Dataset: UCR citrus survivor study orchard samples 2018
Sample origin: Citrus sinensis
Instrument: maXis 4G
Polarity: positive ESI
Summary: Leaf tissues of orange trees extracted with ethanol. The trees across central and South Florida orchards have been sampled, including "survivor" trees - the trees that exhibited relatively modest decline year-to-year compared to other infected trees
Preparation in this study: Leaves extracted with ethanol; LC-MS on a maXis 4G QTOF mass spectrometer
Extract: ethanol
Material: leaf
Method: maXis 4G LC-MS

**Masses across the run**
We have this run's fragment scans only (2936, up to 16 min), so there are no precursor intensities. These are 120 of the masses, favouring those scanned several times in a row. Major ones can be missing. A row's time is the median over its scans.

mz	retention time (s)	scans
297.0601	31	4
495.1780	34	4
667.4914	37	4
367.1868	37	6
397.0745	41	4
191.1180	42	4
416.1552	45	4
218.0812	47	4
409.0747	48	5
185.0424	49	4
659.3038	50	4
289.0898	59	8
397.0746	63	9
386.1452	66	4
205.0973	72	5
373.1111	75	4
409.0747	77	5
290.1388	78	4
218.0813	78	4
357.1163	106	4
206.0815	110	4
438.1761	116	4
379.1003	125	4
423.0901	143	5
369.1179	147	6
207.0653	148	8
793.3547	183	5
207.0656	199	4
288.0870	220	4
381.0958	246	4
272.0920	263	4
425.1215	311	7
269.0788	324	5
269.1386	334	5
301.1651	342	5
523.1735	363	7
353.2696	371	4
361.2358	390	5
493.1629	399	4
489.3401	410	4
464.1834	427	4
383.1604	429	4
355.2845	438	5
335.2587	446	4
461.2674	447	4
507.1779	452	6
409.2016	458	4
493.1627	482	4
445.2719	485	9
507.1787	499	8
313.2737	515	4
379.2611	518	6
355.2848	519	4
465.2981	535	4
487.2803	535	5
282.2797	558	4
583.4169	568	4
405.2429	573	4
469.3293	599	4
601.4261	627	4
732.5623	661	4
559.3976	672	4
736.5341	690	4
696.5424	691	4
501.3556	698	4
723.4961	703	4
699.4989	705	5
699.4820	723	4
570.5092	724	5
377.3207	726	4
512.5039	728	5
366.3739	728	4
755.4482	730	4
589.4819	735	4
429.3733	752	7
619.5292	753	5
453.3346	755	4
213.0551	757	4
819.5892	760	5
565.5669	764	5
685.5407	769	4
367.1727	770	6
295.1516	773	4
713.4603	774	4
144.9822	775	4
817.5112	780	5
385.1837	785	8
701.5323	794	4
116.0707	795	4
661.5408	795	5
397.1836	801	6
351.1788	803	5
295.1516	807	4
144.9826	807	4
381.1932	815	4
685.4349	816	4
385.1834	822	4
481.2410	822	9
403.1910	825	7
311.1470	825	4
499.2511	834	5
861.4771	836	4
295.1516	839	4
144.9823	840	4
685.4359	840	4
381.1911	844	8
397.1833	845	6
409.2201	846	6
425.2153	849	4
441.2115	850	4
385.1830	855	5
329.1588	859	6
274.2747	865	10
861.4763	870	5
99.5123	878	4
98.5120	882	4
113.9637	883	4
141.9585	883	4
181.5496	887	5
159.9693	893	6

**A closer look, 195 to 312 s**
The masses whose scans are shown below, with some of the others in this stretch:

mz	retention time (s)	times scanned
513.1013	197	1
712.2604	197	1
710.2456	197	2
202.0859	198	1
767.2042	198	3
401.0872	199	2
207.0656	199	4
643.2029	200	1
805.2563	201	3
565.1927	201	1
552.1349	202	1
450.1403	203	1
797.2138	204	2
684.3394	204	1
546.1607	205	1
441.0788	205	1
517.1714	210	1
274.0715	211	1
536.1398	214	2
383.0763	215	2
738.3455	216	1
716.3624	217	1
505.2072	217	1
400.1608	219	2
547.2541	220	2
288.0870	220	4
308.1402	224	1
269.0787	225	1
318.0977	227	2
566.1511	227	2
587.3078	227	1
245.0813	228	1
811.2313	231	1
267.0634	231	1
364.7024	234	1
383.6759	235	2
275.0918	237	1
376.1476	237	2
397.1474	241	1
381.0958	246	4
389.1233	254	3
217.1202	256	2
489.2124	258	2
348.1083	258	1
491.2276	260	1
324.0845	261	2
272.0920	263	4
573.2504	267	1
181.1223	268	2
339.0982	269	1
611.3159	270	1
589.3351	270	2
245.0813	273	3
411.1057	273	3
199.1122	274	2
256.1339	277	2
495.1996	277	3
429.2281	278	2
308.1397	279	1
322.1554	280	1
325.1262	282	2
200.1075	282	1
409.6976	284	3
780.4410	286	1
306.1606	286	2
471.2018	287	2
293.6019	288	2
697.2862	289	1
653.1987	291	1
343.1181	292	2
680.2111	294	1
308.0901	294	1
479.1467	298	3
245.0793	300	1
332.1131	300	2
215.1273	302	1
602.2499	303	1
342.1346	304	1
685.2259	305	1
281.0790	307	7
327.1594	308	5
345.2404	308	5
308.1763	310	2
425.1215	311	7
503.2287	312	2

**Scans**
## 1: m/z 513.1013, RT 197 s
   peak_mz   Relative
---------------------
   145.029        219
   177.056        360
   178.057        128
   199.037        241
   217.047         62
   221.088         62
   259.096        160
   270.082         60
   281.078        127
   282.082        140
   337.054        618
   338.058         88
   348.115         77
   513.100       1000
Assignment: C23H22NaO12+; most likely C23H22O12 as [M+Na]+. No structure assigned. Confidence 0.94.
Assigned peaks:
145.029 = C9H5O2+
199.037 = C10H8NaO3+
217.047 = C10H10NaO4+
259.096 = C15H15O4+
281.078 = C15H14NaO4+
513.100 = precursor

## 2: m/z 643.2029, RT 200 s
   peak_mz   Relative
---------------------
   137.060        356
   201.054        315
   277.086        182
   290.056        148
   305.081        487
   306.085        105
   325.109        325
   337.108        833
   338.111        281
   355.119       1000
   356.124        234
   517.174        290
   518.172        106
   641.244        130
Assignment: Ion formula C32H35O14+; adduct and structure open. Confidence 0.98. Class: 2-arylbenzofuran flavonoids.
Assigned peaks:
137.060 = C8H9O2+
201.054 = C12H9O3+
277.086 = C18H13O3+
290.056 = C18H10O4+•
305.081 = C19H13O4+
337.108 = C20H17O5+
355.119 = C20H19O6+

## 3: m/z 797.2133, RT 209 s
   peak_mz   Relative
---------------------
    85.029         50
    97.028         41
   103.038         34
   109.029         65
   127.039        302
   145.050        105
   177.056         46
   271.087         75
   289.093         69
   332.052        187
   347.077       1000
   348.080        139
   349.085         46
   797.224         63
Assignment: Ion formula C35H41O21+; adduct and structure open. Confidence 0.99.
Assigned peaks:
85.029 = C4H5O2+
97.028 = C5H5O2+
127.039 = C6H7O3+
145.050 = C6H9O4+
332.052 = C16H12O8+•
347.077 = C17H15O8+

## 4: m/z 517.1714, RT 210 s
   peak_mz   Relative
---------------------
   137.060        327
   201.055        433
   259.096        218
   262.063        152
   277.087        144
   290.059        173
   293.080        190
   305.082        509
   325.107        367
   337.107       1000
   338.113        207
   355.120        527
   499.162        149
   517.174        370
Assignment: Ion formula C26H29O11+; adduct and structure open. Confidence 0.99. Class: 2-arylbenzofuran flavonoids.
Assigned peaks:
137.060 = C8H9O2+
201.055 = C12H9O3+
259.096 = C15H15O4+
262.063 = C17H10O3+•
277.087 = C18H13O3+
293.080 = C18H13O4+
305.082 = C19H13O4+
325.107 = C19H17O5+
337.107 = C20H17O5+
517.174 = precursor

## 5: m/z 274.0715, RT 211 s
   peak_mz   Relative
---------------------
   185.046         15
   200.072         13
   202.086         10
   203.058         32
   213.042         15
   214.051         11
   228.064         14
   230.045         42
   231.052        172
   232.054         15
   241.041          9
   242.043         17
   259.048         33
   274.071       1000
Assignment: C14H12NO5+; most likely C14H11NO5 as [M+H]+. No structure assigned. Confidence 0.98.
Assigned peaks:
202.086 = C12H12NO2+ loss of C2O3
203.058 = C11H9NO3+•
214.051 = C12H8NO3+ loss of C2H4O2
230.045 = C12H8NO4+ loss of C2H4O
231.052 = C12H9NO4+•
259.048 = C13H9NO5+•
274.071 = precursor

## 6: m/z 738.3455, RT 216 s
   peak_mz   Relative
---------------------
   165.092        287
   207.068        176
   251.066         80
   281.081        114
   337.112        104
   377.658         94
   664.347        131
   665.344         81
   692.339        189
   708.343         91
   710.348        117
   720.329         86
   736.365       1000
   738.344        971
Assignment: Losses from the precursor: CO to 710.348, CH2O2 to 692.339.

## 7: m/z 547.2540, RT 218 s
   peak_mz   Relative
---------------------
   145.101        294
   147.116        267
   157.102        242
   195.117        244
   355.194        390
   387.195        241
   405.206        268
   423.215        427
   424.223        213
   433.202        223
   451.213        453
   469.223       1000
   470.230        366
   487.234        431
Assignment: Ion formula C29H39O10+; adduct and structure open. Confidence 0.99.
Assigned peaks:
145.101 = C11H13+
147.116 = C11H15+
195.117 = C15H15+
387.195 = C26H27O3+
405.206 = C26H29O4+
423.215 = C26H31O5+
424.223 = C26H32O5+•
433.202 = C27H29O5+
451.213 = C27H31O6+
469.223 = C27H33O7+ loss of C2H6O3
470.230 = C27H34O7+•
487.234 = C27H35O8+ loss of C2H4O2

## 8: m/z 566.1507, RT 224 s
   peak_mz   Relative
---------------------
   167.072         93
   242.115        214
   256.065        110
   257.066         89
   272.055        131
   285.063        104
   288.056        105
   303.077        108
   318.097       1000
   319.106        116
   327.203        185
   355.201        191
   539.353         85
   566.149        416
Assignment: Ion formula probably C25H28NO14+. A better scan would help confirm this. Confidence 0.72.
Assigned peaks:
242.115 = C12H18O5+•
256.065 = C7H14NO9+
257.066 = C11H13O7+
272.055 = C14H10NO5+
285.063 = C15H11NO5+•
288.056 = C7H14NO11+
318.097 = C16H16NO6+
319.106 = C16H17NO6+•
566.149 = precursor

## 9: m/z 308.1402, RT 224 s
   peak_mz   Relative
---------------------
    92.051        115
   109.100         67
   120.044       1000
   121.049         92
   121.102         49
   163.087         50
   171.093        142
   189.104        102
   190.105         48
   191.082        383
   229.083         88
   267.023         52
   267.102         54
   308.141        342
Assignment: C18H18N3O2+; most likely C18H17N3O2 as [M+H]+. No structure assigned. A better scan would help confirm this. Confidence 0.75.
Assigned peaks:
109.100 = C8H13+
120.044 = C7H6NO+
121.102 = C9H13+
163.087 = C9H11N2O+
191.082 = C10H11N2O2+
308.141 = precursor

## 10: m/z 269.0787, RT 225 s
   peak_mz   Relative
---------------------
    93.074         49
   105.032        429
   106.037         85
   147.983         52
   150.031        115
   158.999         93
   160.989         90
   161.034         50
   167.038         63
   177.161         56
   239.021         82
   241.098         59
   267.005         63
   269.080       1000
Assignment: Ion formula probably C14H14NaO4+.

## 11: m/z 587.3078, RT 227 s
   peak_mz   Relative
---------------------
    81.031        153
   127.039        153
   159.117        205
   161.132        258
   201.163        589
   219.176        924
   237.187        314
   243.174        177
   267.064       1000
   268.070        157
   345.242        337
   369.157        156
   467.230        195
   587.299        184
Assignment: Ion formula probably C29H47O12+. A better scan would help confirm this.

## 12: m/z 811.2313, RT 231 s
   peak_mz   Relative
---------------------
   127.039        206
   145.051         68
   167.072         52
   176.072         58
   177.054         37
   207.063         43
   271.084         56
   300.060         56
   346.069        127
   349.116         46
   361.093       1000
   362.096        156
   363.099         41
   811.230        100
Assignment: Ion formula probably C36H43O21+. Confidence 0.80.
Assigned peaks:
127.039 = C6H7O3+
346.069 = C17H14O8+•
361.093 = C18H17O8+
811.230 = precursor

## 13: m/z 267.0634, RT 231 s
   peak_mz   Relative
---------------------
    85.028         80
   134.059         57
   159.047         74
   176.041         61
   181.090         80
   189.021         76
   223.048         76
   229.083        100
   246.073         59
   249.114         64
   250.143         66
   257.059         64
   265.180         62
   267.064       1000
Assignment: Ion formula C14H12NaO4+; adduct and structure open. This ion alone may not settle the call.

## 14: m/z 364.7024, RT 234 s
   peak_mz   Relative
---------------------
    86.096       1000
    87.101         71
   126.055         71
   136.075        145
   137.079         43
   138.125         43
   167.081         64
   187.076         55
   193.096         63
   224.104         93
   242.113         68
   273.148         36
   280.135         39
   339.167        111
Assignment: Low-mass fragments fit 126.055 C6H8NO2+, 86.096 C5H12N+. Commonly read as 86.096 (leucine or isoleucine immonium), though other structures fit.

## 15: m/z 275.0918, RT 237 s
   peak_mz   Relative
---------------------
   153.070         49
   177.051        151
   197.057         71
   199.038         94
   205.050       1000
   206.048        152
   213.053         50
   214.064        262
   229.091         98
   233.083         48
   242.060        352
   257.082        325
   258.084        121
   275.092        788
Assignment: Ion formula probably C15H15O5+. A better scan would help confirm this.

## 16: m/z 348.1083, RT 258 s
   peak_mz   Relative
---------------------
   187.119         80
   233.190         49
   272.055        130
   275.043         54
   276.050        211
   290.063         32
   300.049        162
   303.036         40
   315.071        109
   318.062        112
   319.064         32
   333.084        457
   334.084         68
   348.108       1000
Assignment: C17H18NO7+; most likely C17H17NO7 as [M+H]+. No structure assigned. Confidence 0.96. Class: Quinolines and derivatives.
Assigned peaks:
272.055 = C14H10NO5+ loss of C3H8O2
275.043 = C13H9NO6+•
276.050 = C13H10NO6+ loss of C4H8O
300.049 = C15H10NO6+
318.062 = C15H12NO7+ loss of C2H6
333.084 = C16H15NO7+•
348.108 = precursor
Structure candidates for C17H17NO7 [M+H]+, most likely first:
1,6-dihydroxy-2,3,4,5-tetramethoxy-10H-acridin-9-one, COc1c(OC)c(O)c2c(=O)c3ccc(O)c(OC)c3[nH]c2c1OC: 19%
none of these: 81%

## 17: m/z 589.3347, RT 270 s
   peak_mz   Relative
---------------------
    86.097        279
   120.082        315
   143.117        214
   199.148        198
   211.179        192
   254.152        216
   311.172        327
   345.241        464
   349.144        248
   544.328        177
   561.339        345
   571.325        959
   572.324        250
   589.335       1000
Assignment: C29H45N6O7+; most likely C29H44N6O7 as [M+H]+. No structure assigned. Confidence 0.94. Class: Carboxylic acids and derivatives.
Assigned peaks:
86.097 = C5H12N+
143.117 = C7H15N2O+
199.148 = C15H19+
311.172 = C14H23N4O4+
561.339 = C28H45N6O6+ loss of CO
571.325 = C29H43N6O6+ loss of H2O
589.335 = precursor

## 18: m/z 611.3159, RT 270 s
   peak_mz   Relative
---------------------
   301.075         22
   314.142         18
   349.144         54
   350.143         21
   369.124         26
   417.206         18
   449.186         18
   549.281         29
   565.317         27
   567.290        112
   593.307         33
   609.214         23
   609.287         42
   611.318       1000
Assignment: Comes out with scan 17, and the two masses fit one molecule, C29H44N6O7, as [M+H]+ there and [M+Na]+ here. That would make the ion C29H44N6NaO7+.
Assigned peaks:
314.142 = C10H21N5NaO5+
350.143 = C13H21N5NaO5+
369.124 = C12H20N5NaO7+•
449.186 = C18H28N5NaO7+•
567.290 = C27H40N6NaO6+ loss of C2H4O
593.307 = C29H42N6NaO6+ loss of H2O
611.318 = precursor

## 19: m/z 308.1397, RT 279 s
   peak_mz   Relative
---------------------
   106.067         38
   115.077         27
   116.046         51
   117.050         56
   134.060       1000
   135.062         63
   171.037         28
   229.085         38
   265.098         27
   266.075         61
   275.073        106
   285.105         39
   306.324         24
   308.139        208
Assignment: C18H18N3O2+; most likely C18H17N3O2 as [M+H]+. No structure assigned. Confidence 0.94.
Assigned peaks:
116.046 = C3H6N3O2+
134.060 = C8H8NO+
308.139 = precursor
Structure candidates for C18H17N3O2 [M+H]+, most likely first:
Anitrazafen, COc1ccc(-c2nnc(C)nc2-c2ccc(OC)cc2)cc1: 36%
CNc1ccccc1C(=O)NCC(=O)c1c[nH]c2ccccc12 (in silico): 7%
none of these: 57%

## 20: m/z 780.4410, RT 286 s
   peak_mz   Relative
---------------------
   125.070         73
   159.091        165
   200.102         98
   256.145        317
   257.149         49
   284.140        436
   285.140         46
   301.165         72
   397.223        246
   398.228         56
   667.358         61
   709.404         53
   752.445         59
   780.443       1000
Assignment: C39H58N9O8+; most likely C39H57N9O8 as [M+H]+. No structure assigned. Confidence 0.93. Class: Carboxylic acids and derivatives.
Assigned peaks:
125.070 = C6H9N2O+
159.091 = C10H11N2+
200.102 = C8H14N3O3+
256.145 = C15H18N3O+
284.140 = C16H18N3O2+
709.404 = C36H53N8O7+ loss of C3H5NO
752.445 = C38H58N9O7+ loss of CO
780.443 = precursor

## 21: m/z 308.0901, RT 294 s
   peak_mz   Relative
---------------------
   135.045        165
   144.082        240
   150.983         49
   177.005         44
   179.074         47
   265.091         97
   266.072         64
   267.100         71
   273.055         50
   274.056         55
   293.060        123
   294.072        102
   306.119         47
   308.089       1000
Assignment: Ion formula C16H15NNaO4+; adduct and structure open. This ion alone may not settle the call.

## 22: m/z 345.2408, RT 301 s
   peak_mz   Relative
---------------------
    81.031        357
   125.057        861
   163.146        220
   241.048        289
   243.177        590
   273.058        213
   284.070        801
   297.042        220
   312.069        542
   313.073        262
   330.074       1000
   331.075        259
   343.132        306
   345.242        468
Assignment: Ion formula probably C20H34NaO3+. A better scan would help confirm this.

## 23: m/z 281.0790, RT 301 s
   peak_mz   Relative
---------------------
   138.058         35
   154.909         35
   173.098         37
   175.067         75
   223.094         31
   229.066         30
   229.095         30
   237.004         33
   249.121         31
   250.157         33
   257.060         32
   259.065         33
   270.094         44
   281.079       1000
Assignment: Ion formula probably C15H14NaO4+. A better scan would help confirm this.

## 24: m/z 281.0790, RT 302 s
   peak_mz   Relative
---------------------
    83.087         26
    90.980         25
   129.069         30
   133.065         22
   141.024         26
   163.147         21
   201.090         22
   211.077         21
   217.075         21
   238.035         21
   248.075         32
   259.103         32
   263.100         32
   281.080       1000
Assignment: Ion formula probably C15H14NaO4+. A better scan would help confirm this.

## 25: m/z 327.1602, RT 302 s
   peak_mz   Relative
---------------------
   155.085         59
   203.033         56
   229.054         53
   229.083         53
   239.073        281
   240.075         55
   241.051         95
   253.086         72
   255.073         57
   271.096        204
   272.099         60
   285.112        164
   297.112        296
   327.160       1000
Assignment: Ion formula probably C20H23O4+. A better scan would help confirm this.

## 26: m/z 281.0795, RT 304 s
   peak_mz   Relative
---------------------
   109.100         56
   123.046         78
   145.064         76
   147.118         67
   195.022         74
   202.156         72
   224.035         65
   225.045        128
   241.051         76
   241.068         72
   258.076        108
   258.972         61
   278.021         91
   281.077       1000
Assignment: Ion formula probably C15H14NaO4+. A better scan would help confirm this.

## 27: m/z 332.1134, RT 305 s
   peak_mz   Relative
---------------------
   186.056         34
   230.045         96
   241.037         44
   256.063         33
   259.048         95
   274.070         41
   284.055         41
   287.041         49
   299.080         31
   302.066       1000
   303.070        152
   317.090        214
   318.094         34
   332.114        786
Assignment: Tentatively Citibrasine, COc1c(OC)c(OC)c2c(c1O)c(=O)c1cccc(O)c1n2C or a related isomer (C17H17NO6, [M+H]+). Confidence 0.51. Class: Quinolines and derivatives.
Assigned peaks:
230.045 = C12H8NO4+
274.070 = C14H12NO5+ loss of C3H6O
284.055 = C15H10NO5+
302.066 = C15H12NO6+ loss of C2H6
317.090 = C16H15NO6+•
332.114 = precursor
Structure candidates for C17H17NO6 [M+H]+, most likely first:
Citibrasine, COc1c(OC)c(OC)c2c(c1O)c(=O)c1cccc(O)c1n2C: 18%
none of these: 82%

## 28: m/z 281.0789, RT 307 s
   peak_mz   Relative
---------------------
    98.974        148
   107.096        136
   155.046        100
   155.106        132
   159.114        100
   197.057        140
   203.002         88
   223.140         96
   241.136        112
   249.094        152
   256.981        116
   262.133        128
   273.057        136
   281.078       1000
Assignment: Ion formula probably C15H14NaO4+. A better scan would help confirm this.

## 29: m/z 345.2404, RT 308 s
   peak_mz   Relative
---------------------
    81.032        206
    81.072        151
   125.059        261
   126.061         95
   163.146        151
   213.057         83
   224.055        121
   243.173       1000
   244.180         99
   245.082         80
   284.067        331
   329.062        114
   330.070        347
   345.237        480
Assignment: Ion formula probably C20H34NaO3+. Confidence 0.60.
Assigned peaks:
81.032 = C5H5O+
125.059 = C7H9O2+
243.173 = C15H24NaO+
345.237 = precursor

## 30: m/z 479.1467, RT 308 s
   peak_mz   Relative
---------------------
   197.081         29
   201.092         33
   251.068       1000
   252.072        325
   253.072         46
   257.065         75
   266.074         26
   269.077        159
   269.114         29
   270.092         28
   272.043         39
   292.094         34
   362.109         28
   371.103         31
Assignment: Ion formula C28H24NaO6+; adduct and structure open. A better scan would help confirm this. Confidence 0.97.
Assigned peaks:
251.068 = C14H12NaO3+

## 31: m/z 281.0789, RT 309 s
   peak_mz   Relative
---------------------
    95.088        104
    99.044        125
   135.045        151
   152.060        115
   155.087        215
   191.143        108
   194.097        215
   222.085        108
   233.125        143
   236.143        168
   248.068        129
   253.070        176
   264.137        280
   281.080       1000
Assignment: Ion formula probably C15H14NaO4+. A better scan would help confirm this.

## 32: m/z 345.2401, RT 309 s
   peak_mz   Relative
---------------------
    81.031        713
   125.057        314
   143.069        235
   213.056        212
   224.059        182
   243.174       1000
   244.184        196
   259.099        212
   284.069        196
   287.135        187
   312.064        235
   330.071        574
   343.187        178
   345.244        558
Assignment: Ion formula probably C20H34NaO3+.

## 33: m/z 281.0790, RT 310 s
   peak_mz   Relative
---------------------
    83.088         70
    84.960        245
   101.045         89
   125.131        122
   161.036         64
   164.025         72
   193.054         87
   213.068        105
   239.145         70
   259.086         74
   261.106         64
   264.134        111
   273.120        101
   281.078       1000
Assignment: Ion formula probably C15H14NaO4+. A better scan would help confirm this.

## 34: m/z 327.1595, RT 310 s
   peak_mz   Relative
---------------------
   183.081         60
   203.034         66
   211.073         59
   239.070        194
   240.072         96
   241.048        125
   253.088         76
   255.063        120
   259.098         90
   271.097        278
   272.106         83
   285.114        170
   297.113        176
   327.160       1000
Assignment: C20H23O4+; most likely C20H22O4 as [M+H]+. No structure assigned.

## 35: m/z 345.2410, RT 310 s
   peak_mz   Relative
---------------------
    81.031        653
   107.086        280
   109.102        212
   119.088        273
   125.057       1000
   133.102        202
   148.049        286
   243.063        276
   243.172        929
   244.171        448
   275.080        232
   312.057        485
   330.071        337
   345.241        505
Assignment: Ion formula probably C20H34NaO3+. A better scan would help confirm this.

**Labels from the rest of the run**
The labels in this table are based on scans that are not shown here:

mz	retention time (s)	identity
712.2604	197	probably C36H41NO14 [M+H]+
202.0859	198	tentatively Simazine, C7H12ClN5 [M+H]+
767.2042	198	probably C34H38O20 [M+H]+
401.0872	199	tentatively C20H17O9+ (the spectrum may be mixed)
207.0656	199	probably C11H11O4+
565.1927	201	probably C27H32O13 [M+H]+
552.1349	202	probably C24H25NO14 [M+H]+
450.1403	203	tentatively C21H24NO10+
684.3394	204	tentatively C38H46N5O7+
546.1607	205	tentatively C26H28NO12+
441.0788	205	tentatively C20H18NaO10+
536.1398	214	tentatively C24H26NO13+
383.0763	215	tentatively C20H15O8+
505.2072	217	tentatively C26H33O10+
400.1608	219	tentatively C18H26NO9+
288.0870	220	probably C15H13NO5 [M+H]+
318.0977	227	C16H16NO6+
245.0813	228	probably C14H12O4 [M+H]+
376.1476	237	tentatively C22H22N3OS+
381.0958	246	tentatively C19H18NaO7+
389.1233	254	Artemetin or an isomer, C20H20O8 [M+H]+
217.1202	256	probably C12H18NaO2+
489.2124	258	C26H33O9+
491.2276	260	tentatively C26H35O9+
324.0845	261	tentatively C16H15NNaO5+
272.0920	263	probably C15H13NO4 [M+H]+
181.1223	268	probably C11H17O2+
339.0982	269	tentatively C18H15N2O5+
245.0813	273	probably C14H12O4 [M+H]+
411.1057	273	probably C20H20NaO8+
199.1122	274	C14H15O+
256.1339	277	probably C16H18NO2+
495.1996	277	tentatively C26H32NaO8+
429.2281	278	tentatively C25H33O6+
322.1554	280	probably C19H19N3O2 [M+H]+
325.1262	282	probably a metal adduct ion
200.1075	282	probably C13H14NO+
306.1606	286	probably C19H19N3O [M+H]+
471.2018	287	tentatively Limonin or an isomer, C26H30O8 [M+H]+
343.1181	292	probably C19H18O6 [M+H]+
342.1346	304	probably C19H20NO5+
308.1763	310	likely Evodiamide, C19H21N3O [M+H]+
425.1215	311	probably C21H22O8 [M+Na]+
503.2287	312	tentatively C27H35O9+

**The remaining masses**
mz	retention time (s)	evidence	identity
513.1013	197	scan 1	probably C23H22O12 [M+Na]+
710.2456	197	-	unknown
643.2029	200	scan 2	C32H35O14+
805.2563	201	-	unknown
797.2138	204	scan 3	C35H41O21+
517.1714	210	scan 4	C26H29O11+
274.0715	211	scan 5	probably C14H11NO5 [M+H]+
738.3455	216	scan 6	unknown
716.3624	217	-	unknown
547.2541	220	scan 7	C29H39O10+
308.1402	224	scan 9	probably C18H17N3O2 [M+H]+
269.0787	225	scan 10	tentatively C14H14NaO4+
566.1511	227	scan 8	tentatively C25H28NO14+
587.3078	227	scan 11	tentatively C29H47O12+
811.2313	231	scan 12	tentatively C36H43O21+
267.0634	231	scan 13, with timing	probably [M+Na]+ of the molecule that gives 245.0813 (C14H12O4)
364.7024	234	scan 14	unknown
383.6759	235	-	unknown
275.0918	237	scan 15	tentatively C15H15O5+
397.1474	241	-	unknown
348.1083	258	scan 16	probably C17H17NO7 [M+H]+
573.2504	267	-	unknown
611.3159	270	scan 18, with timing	probably [M+Na]+ of the molecule that gives 589.3351 (C29H44N6O7)
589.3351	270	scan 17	probably C29H44N6O7 [M+H]+
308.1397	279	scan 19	probably C18H17N3O2 [M+H]+
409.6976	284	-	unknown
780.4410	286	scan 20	probably C39H57N9O8 [M+H]+
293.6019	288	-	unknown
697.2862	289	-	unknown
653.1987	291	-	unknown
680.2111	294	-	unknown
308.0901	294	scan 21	probably C16H15NNaO4+
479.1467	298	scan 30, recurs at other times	probably C28H24NaO6+ (perhaps background, or a peak's tail)
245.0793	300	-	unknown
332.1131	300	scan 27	tentatively Citibrasine or an isomer, C17H17NO6 [M+H]+
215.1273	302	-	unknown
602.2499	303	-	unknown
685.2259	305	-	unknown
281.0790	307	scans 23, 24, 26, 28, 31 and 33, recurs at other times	tentatively C15H14NaO4+ (perhaps background, or a peak's tail)
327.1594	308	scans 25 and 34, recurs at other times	probably C20H22O4 [M+H]+ (perhaps background, or a peak's tail)
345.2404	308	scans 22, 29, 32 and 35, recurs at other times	tentatively C20H34NaO3+ (perhaps background, or a peak's tail)

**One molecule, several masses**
- At 228 s, 2 masses probably come from one molecule, C14H12O4: 245.0813 [M+H]+ and 267.0634 [M+Na]+.
- At 270 s, 2 masses probably come from one molecule, C29H44N6O7: 589.3351 [M+H]+ and 611.3159 [M+Na]+.